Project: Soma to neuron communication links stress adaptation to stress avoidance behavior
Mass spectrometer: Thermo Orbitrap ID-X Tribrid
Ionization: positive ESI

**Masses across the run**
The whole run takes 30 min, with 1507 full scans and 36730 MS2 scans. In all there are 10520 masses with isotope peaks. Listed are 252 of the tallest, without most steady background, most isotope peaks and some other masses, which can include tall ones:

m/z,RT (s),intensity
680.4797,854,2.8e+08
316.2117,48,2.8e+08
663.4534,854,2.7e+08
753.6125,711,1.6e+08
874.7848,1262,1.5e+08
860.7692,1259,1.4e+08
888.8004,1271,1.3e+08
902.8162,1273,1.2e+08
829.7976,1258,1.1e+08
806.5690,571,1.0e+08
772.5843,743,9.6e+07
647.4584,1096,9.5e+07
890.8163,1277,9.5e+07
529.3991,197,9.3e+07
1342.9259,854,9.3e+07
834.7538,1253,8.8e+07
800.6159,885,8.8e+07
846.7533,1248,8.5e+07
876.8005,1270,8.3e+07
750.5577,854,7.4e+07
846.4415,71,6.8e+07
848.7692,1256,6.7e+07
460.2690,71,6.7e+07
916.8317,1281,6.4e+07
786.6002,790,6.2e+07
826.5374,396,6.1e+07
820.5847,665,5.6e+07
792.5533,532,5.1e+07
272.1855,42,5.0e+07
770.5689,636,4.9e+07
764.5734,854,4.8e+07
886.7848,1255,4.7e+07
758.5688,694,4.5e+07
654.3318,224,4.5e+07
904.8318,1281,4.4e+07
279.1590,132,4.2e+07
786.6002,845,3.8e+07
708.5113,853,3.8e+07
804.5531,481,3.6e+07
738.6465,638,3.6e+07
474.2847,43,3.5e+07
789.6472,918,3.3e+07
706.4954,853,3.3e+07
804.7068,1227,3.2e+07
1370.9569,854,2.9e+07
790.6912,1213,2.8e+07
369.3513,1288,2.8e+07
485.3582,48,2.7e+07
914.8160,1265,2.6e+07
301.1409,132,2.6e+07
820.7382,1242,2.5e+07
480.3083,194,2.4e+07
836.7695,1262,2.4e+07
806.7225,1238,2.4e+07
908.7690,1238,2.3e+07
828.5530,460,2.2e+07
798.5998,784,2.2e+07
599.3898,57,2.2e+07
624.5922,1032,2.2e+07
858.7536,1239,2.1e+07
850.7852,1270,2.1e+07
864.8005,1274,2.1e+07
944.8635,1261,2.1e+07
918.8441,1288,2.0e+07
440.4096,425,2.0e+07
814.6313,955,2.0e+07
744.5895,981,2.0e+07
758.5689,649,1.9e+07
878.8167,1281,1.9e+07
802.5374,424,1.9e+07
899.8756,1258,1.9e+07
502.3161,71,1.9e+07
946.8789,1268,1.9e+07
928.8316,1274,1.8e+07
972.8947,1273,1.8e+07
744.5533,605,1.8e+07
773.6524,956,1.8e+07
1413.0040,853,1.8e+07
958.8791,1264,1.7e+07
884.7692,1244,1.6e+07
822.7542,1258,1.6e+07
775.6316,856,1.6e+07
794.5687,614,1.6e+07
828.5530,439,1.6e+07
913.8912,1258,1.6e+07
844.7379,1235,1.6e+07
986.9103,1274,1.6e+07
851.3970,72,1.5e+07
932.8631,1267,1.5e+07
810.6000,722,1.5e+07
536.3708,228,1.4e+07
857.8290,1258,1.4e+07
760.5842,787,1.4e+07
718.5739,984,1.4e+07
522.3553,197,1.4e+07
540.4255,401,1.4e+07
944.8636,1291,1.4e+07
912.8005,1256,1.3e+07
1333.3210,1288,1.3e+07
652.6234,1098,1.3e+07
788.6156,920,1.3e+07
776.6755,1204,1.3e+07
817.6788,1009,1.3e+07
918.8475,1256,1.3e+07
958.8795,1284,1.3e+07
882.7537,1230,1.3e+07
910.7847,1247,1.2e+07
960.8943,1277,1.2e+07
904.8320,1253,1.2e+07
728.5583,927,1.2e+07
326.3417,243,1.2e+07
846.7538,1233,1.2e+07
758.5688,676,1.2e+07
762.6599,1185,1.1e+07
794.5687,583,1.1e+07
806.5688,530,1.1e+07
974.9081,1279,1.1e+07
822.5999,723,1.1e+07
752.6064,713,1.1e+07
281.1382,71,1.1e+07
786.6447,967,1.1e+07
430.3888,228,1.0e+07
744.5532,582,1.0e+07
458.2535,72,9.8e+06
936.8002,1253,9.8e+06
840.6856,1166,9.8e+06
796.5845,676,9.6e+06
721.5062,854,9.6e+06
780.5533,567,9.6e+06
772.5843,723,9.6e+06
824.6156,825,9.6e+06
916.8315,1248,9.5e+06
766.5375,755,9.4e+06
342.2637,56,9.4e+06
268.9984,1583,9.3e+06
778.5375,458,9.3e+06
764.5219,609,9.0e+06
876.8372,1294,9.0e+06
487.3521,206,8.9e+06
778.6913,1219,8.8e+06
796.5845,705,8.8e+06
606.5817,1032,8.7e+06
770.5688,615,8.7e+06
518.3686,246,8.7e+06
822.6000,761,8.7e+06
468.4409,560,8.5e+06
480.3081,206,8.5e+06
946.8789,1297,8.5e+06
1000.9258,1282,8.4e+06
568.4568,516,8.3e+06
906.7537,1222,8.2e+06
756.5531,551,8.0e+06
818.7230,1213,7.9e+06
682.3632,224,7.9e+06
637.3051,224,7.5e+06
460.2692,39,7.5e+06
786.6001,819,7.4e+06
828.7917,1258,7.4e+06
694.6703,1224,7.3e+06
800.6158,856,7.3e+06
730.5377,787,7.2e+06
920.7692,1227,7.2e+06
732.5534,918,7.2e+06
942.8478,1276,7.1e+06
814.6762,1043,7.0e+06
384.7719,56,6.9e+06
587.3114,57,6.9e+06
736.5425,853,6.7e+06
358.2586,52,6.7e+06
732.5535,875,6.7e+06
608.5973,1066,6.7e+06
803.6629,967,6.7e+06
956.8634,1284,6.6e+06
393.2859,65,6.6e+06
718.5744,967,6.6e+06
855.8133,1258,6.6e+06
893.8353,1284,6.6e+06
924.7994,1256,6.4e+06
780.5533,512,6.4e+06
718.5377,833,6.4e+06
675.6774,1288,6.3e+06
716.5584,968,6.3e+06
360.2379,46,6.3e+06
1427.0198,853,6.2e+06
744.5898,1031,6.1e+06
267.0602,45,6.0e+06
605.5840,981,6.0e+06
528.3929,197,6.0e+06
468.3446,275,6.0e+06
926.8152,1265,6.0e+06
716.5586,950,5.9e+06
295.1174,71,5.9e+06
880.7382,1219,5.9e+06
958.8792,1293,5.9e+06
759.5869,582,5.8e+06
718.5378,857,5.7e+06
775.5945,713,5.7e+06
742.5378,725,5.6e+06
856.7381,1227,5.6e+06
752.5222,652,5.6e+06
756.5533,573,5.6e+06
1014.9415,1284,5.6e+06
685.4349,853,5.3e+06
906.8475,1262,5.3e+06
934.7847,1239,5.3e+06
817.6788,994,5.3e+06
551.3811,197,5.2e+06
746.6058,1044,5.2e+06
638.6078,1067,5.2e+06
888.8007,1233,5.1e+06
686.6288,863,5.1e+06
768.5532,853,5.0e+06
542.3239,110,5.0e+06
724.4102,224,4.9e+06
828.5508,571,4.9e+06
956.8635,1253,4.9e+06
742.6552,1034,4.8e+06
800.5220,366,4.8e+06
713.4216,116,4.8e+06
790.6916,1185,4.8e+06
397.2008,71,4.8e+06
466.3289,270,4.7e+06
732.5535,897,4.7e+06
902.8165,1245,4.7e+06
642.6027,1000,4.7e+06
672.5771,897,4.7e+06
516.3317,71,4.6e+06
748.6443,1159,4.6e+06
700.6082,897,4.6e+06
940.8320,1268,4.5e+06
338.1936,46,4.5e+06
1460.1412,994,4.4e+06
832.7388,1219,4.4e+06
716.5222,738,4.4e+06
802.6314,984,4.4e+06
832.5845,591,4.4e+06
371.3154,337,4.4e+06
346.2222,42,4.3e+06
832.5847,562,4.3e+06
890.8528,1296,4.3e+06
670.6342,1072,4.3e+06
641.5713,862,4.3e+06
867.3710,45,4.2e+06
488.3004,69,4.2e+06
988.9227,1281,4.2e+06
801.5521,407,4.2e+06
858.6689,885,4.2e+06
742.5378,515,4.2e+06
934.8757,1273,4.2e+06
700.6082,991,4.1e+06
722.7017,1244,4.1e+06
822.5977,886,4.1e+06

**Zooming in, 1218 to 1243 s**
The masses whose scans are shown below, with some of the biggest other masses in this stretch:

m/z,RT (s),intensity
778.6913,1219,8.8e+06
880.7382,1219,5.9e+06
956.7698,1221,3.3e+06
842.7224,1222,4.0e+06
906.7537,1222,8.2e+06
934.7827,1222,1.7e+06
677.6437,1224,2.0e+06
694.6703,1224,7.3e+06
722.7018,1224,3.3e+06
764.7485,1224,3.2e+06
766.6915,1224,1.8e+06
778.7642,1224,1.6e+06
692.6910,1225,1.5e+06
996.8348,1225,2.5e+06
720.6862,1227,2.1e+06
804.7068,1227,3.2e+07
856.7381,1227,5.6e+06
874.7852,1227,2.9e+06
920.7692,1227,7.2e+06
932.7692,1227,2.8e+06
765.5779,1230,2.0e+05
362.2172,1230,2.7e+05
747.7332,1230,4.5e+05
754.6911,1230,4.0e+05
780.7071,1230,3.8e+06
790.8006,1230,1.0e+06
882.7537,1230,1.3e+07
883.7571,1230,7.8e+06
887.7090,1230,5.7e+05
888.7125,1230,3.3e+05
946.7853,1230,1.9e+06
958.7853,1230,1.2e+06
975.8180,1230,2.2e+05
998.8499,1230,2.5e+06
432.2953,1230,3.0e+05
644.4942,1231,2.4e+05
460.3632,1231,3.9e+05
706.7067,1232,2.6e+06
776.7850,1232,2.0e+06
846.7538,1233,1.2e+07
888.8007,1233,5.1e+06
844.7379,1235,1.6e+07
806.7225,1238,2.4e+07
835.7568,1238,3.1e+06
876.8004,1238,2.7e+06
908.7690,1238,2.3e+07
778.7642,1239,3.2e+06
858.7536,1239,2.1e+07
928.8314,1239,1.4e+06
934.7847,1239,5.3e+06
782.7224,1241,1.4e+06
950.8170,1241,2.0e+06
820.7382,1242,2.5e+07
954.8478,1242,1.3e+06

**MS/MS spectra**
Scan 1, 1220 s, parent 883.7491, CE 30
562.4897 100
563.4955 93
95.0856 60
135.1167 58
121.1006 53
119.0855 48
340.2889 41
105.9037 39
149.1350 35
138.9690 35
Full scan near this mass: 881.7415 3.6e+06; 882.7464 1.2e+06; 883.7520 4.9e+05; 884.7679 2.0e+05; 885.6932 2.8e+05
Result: Composition C55H99N2O6+; not identified further. Another ion of the same compound would help confirm this. (p = 0.90).
Assigned peaks:
m/z 95.0856 C7H11+
m/z 119.0855 C9H11+
m/z 121.1006 C9H13+
m/z 135.1167 C10H15+

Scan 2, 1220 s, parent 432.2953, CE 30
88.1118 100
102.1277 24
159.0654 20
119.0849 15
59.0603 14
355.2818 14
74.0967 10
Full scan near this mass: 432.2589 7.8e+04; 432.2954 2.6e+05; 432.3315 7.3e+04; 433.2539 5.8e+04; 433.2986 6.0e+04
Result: Ion formula probably C22H42NO7+. (p = 0.72).
Possible structures for C22H38O7 [M+NH4]+ (probability):
14% Ascorbyl palmitate, CCCCCCCCCCCCCCCC(=O)OCC(O)C1OC(=O)C(O)=C1O
86% not listed
Assigned peaks:
m/z 74.0967 C4H12N+
m/z 88.1118 C5H14N+
m/z 102.1277 C6H16N+
m/z 119.0849 C9H11+
m/z 159.0654 C7H11O4+

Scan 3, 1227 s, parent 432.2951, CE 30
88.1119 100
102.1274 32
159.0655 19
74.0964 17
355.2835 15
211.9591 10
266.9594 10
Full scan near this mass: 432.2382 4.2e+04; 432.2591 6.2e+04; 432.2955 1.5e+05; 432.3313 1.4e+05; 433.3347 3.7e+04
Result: Ion formula probably C22H42NO7+. (p = 0.72) The spectrum may be mixed.
Possible structures for C22H38O7 [M+NH4]+ (probability):
14% Ascorbyl palmitate, CCCCCCCCCCCCCCCC(=O)OCC(O)C1OC(=O)C(O)=C1O
86% not listed
Assigned peaks:
m/z 74.0964 C4H12N+
m/z 88.1119 C5H14N+
m/z 102.1274 C6H16N+
m/z 159.0655 C7H11O4+
m/z 355.2835 C21H39O4+ loss of CH3NO3

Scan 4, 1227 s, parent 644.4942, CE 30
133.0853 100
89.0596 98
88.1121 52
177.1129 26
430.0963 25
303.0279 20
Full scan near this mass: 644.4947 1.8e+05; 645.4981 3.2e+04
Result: Composition C32H70NO11+; not identified further. (p = 0.99). Class: Organooxygen compounds.
Assigned peaks:
m/z 89.0596 C4H9O2+
m/z 133.0853 C6H13O3+

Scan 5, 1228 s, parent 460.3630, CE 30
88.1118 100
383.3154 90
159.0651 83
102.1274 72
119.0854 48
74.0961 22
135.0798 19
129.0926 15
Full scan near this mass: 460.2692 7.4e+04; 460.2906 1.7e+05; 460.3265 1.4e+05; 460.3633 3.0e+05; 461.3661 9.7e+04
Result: Composition C25H50NO6+; not identified further. (p = 0.96).
Assigned peaks:
m/z 119.0854 C9H11+
m/z 135.0798 C9H11O+
m/z 159.0651 C7H11O4+
m/z 383.3154 C23H43O4+ loss of C2H7NO2

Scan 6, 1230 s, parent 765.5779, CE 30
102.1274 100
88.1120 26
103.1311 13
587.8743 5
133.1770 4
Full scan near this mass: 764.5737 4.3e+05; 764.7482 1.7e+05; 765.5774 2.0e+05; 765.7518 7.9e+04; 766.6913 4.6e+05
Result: Low-mass fragments fit 102.1274 C6H16N+, 88.1120 C5H14N+. No confident formula. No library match.

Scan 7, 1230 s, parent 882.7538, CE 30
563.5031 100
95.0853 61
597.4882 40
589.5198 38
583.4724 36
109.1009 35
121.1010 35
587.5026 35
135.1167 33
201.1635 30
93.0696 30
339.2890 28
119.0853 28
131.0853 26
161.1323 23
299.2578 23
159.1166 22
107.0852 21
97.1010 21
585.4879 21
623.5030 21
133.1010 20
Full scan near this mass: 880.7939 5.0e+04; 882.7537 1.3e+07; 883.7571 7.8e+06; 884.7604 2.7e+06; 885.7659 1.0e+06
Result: Composition C56H100NO6+; not identified further. (p = 1.00). Class: Glycerolipids.
Assigned peaks:
m/z 93.0696 C7H9+
m/z 95.0853 C7H11+
m/z 97.1010 C7H13+
m/z 107.0852 C8H11+
m/z 109.1009 C8H13+
m/z 119.0853 C9H11+
m/z 121.1010 C9H13+
m/z 131.0853 C10H11+
m/z 133.1010 C10H13+
m/z 135.1167 C10H15+
m/z 159.1166 C12H15+
m/z 161.1323 C12H17+
m/z 201.1635 C15H21+
m/z 299.2578 C18H35O3+
m/z 339.2890 C21H39O3+
m/z 563.5031 C36H67O4+
m/z 583.4724 C38H63O4+
m/z 585.4879 C38H65O4+
m/z 587.5026 C38H67O4+
m/z 589.5198 C41H67NO+•
m/z 597.4882 C39H65O4+
m/z 623.5030 C41H67O4+

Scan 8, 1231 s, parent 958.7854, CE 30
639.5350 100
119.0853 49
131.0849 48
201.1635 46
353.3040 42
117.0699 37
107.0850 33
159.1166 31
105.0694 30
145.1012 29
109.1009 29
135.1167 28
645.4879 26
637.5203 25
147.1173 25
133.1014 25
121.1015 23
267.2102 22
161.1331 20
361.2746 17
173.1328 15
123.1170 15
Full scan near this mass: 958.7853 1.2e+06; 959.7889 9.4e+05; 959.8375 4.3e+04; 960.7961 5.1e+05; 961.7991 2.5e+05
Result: Composition C62H104NO6+; not identified further. (p = 1.00). Class: Glycerolipids.
Assigned peaks:
m/z 105.0694 C8H9+
m/z 107.0850 C8H11+
m/z 109.1009 C8H13+
m/z 117.0699 C9H9+
m/z 119.0853 C9H11+
m/z 121.1015 C9H13+
m/z 123.1170 C9H15+
m/z 131.0849 C10H11+
m/z 133.1014 C10H13+
m/z 135.1167 C10H15+
m/z 145.1012 C11H13+
m/z 147.1173 C11H15+
m/z 159.1166 C12H15+
m/z 161.1331 C12H17+
m/z 173.1328 C13H17+
m/z 201.1635 C15H21+
m/z 267.2102 C20H27+
m/z 353.3040 C22H41O3+
m/z 637.5203 C45H67NO+•
m/z 639.5350 C42H71O4+
m/z 645.4879 C43H65O4+

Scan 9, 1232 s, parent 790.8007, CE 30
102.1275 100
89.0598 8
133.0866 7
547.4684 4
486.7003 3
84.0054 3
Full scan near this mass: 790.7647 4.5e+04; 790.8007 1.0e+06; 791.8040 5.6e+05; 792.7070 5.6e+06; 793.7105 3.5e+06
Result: Low-mass fragments fit 102.1275 C6H16N+, 89.0598 C4H9O2+. No confident formula. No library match.

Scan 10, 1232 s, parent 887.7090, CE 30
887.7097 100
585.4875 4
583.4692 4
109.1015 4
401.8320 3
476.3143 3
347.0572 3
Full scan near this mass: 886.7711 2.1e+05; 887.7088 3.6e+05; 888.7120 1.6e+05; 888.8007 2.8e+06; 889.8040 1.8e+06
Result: Ion formula probably C56H96NaO6+.
Assigned peaks:
m/z 109.1015 C8H13+
m/z 583.4692 C36H64NaO4+
m/z 585.4875 C38H65O4+
m/z 887.7097 precursor

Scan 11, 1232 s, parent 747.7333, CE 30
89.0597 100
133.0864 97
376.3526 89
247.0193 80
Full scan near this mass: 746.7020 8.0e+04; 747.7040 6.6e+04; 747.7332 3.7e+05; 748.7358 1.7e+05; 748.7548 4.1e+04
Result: Ion formula probably C48H95N2O3+. Another ion of the same compound would help confirm this. (p = 0.69)

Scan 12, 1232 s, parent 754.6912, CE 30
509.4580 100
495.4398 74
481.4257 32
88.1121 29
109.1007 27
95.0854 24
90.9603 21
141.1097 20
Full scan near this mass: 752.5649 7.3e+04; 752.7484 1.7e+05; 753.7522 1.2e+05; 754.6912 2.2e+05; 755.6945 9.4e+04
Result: Composition C46H92NO6+; not identified further.

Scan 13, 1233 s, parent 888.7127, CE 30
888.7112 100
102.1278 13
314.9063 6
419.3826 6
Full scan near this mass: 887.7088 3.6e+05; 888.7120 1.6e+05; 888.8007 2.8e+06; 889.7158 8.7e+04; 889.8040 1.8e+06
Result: Ion formula probably C56H96NaO6+. What was isolated is the M+1 isotope of that ion. The spectrum may be mixed.

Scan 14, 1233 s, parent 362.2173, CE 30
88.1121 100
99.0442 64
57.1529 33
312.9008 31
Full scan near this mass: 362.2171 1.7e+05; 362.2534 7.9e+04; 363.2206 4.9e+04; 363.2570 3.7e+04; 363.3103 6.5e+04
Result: Ion formula probably C17H32NO7+. This scan alone may not settle the call. (p = 0.71).
Assigned peaks:
m/z 88.1121 C5H14N+
m/z 99.0442 C5H7O2+

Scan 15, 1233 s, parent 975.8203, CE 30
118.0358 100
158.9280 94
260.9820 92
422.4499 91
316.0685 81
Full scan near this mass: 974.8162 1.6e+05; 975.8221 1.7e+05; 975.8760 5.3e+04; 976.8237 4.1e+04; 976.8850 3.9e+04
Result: Ion formula probably C63H108NO6+. What was isolated is the M+1 isotope of that ion.

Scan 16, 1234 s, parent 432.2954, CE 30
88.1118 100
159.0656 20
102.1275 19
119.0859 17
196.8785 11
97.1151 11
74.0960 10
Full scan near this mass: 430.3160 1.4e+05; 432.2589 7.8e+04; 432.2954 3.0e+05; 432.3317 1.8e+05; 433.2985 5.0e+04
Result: Ion formula probably C22H42NO7+. (p = 0.72).
Possible structures for C22H38O7 [M+NH4]+ (probability):
14% Ascorbyl palmitate, CCCCCCCCCCCCCCCC(=O)OCC(O)C1OC(=O)C(O)=C1O
86% not listed
Assigned peaks:
m/z 74.0960 C4H12N+
m/z 88.1118 C5H14N+
m/z 102.1275 C6H16N+
m/z 119.0859 C9H11+
m/z 159.0656 C7H11O4+

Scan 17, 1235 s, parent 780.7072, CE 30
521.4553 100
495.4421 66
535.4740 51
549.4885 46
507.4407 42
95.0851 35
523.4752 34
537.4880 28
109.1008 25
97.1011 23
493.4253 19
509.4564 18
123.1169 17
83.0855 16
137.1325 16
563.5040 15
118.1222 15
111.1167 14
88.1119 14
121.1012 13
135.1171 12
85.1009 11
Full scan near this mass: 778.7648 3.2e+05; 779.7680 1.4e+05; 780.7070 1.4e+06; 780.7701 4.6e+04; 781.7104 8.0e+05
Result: Composition C48H94NO6+; not identified further. (p = 1.00). Class: Glycerolipids.
Assigned peaks:
m/z 83.0855 C6H11+
m/z 85.1009 C6H13+
m/z 95.0851 C7H11+
m/z 97.1011 C7H13+
m/z 109.1008 C8H13+
m/z 111.1167 C8H15+
m/z 121.1012 C9H13+
m/z 123.1169 C9H15+
m/z 135.1171 C10H15+
m/z 137.1325 C10H17+
m/z 493.4253 C31H57O4+
m/z 507.4407 C32H59O4+
m/z 509.4564 C32H61O4+
m/z 521.4553 C33H61O4+
m/z 537.4880 C34H65O4+
m/z 563.5040 C36H67O4+

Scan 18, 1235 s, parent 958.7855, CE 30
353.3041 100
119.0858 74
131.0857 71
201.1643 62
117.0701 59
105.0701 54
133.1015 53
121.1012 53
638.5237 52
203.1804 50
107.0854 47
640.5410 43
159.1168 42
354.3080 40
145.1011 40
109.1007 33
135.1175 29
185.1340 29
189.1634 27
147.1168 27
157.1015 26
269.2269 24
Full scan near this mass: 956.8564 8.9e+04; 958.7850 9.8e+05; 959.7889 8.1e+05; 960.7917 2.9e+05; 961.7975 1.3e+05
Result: C62H104NO6+; most likely C62H100O6 as [M+NH4]+. No structure assigned. (p = 0.94).
Assigned peaks:
m/z 105.0701 C8H9+
m/z 107.0854 C8H11+
m/z 109.1007 C8H13+
m/z 117.0701 C9H9+
m/z 119.0858 C9H11+
m/z 121.1012 C9H13+
m/z 131.0857 C10H11+
m/z 133.1015 C10H13+
m/z 135.1175 C10H15+
m/z 145.1011 C11H13+
m/z 147.1168 C11H15+
m/z 157.1015 C12H13+
m/z 159.1168 C12H15+
m/z 189.1634 C14H21+
m/z 201.1643 C15H21+
m/z 353.3041 C22H41O3+
m/z 640.5410 C42H72O4+•

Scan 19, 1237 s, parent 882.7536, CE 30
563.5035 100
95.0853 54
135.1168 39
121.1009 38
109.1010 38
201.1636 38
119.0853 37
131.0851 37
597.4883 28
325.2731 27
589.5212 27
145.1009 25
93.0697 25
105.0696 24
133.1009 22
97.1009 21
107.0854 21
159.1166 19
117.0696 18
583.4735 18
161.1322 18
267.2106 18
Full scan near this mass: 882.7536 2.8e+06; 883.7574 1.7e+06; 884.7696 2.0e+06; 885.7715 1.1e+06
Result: Composition C56H100NO6+; not identified further. (p = 0.99). Class: Glycerolipids.
Assigned peaks:
m/z 93.0697 C7H9+
m/z 95.0853 C7H11+
m/z 97.1009 C7H13+
m/z 105.0696 C8H9+
m/z 107.0854 C8H11+
m/z 109.1010 C8H13+
m/z 117.0696 C9H9+
m/z 119.0853 C9H11+
m/z 121.1009 C9H13+
m/z 131.0851 C10H11+
m/z 133.1009 C10H13+
m/z 135.1168 C10H15+
m/z 145.1009 C11H13+
m/z 159.1166 C12H15+
m/z 161.1322 C12H17+
m/z 201.1636 C15H21+
m/z 267.2106 C20H27+
m/z 325.2731 C20H37O3+
m/z 563.5035 C36H67O4+
m/z 589.5212 C41H67NO+•
m/z 597.4883 C39H65O4+

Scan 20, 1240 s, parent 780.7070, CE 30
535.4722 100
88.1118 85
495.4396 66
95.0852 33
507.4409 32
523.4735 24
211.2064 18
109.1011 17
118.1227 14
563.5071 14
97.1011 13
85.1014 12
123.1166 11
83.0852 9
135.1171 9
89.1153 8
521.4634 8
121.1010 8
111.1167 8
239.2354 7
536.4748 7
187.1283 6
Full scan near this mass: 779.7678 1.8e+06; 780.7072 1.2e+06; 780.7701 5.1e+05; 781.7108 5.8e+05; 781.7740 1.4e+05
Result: Composition C48H94NO6+; not identified further. (p = 1.00).
Assigned peaks:
m/z 83.0852 C6H11+
m/z 85.1014 C6H13+
m/z 95.0852 C7H11+
m/z 97.1011 C7H13+
m/z 109.1011 C8H13+
m/z 111.1167 C8H15+
m/z 121.1010 C9H13+
m/z 123.1166 C9H15+
m/z 135.1171 C10H15+
m/z 495.4396 C31H59O4+
m/z 507.4409 C32H59O4+
m/z 535.4722 C34H63O4+

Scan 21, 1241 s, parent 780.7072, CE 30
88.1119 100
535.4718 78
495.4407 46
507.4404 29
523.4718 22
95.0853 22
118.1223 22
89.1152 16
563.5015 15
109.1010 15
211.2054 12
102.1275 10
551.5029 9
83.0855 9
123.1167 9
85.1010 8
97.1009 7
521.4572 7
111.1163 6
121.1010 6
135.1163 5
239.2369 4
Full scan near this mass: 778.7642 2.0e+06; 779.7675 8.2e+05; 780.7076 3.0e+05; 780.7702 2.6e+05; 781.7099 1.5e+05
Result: Composition C48H94NO6+; not identified further. (p = 1.00).
Assigned peaks:
m/z 83.0855 C6H11+
m/z 85.1010 C6H13+
m/z 95.0853 C7H11+
m/z 97.1009 C7H13+
m/z 109.1010 C8H13+
m/z 111.1163 C8H15+
m/z 121.1010 C9H13+
m/z 123.1167 C9H15+
m/z 135.1163 C10H15+
m/z 211.2054 C14H27O+
m/z 239.2369 C16H31O+
m/z 495.4407 C31H59O4+
m/z 507.4404 C32H59O4+
m/z 523.4718 C33H63O4+
m/z 535.4718 C34H63O4+
m/z 551.5029 C35H67O4+
m/z 563.5015 C36H67O4+

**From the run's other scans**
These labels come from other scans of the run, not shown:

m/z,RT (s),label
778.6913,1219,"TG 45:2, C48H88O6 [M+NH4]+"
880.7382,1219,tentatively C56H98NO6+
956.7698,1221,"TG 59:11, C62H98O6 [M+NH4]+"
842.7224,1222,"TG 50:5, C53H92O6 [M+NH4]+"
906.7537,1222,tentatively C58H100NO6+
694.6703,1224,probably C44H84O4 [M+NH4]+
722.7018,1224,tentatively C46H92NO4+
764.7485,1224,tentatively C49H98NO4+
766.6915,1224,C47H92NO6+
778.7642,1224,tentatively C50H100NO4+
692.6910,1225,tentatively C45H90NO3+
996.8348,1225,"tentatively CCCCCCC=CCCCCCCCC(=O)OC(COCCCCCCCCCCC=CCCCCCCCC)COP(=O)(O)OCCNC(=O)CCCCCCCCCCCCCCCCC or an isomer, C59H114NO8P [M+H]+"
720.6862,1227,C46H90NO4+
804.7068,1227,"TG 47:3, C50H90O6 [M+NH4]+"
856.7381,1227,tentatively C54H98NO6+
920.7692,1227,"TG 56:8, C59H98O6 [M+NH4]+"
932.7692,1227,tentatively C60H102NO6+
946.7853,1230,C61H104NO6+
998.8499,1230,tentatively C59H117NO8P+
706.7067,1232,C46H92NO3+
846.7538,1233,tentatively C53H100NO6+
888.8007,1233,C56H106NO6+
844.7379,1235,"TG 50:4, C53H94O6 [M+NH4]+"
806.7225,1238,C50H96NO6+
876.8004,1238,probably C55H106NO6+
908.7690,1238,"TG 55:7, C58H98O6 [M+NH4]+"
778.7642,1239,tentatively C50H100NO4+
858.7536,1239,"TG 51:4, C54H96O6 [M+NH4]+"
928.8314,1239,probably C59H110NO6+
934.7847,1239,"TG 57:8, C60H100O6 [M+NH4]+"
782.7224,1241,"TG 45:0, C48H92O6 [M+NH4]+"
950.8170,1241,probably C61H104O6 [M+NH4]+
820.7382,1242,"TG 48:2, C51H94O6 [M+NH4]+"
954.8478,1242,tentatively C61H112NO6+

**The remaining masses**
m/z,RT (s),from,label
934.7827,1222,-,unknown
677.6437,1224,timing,probably [M+H]+ of the molecule that gives 694.6703 (C44H84O4)
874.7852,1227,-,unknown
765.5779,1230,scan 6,unknown
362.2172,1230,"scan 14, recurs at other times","tentatively C17H32NO7+ (perhaps background, or a peak's tail)"
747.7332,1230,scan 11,tentatively C48H95N2O3+
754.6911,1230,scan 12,probably C46H92NO6+
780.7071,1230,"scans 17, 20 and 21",C48H94NO6+
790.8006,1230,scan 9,unknown
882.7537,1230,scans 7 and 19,C56H100NO6+
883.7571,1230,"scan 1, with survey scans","probably an isotope peak of 882.7537, and not the ion that its scan alone suggests"
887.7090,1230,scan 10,tentatively C56H96NaO6+
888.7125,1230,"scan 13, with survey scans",probably an isotope peak of 887.7090
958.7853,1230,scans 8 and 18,probably C62H100O6 [M+NH4]+
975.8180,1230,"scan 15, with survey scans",probably an isotope peak of 974.8159
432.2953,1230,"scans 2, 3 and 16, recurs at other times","tentatively C22H42NO7+ (perhaps background, or a peak's tail)"
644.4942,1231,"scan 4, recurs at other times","C32H70NO11+ (perhaps background, or a peak's tail)"
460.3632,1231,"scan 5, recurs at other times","C25H50NO6+ (perhaps background, or a peak's tail)"
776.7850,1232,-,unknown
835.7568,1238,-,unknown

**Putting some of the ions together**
- At 1224 s, 2 masses probably come from one molecule, C44H84O4: 694.6703 [M+NH4]+ and 677.6437 [M+H]+.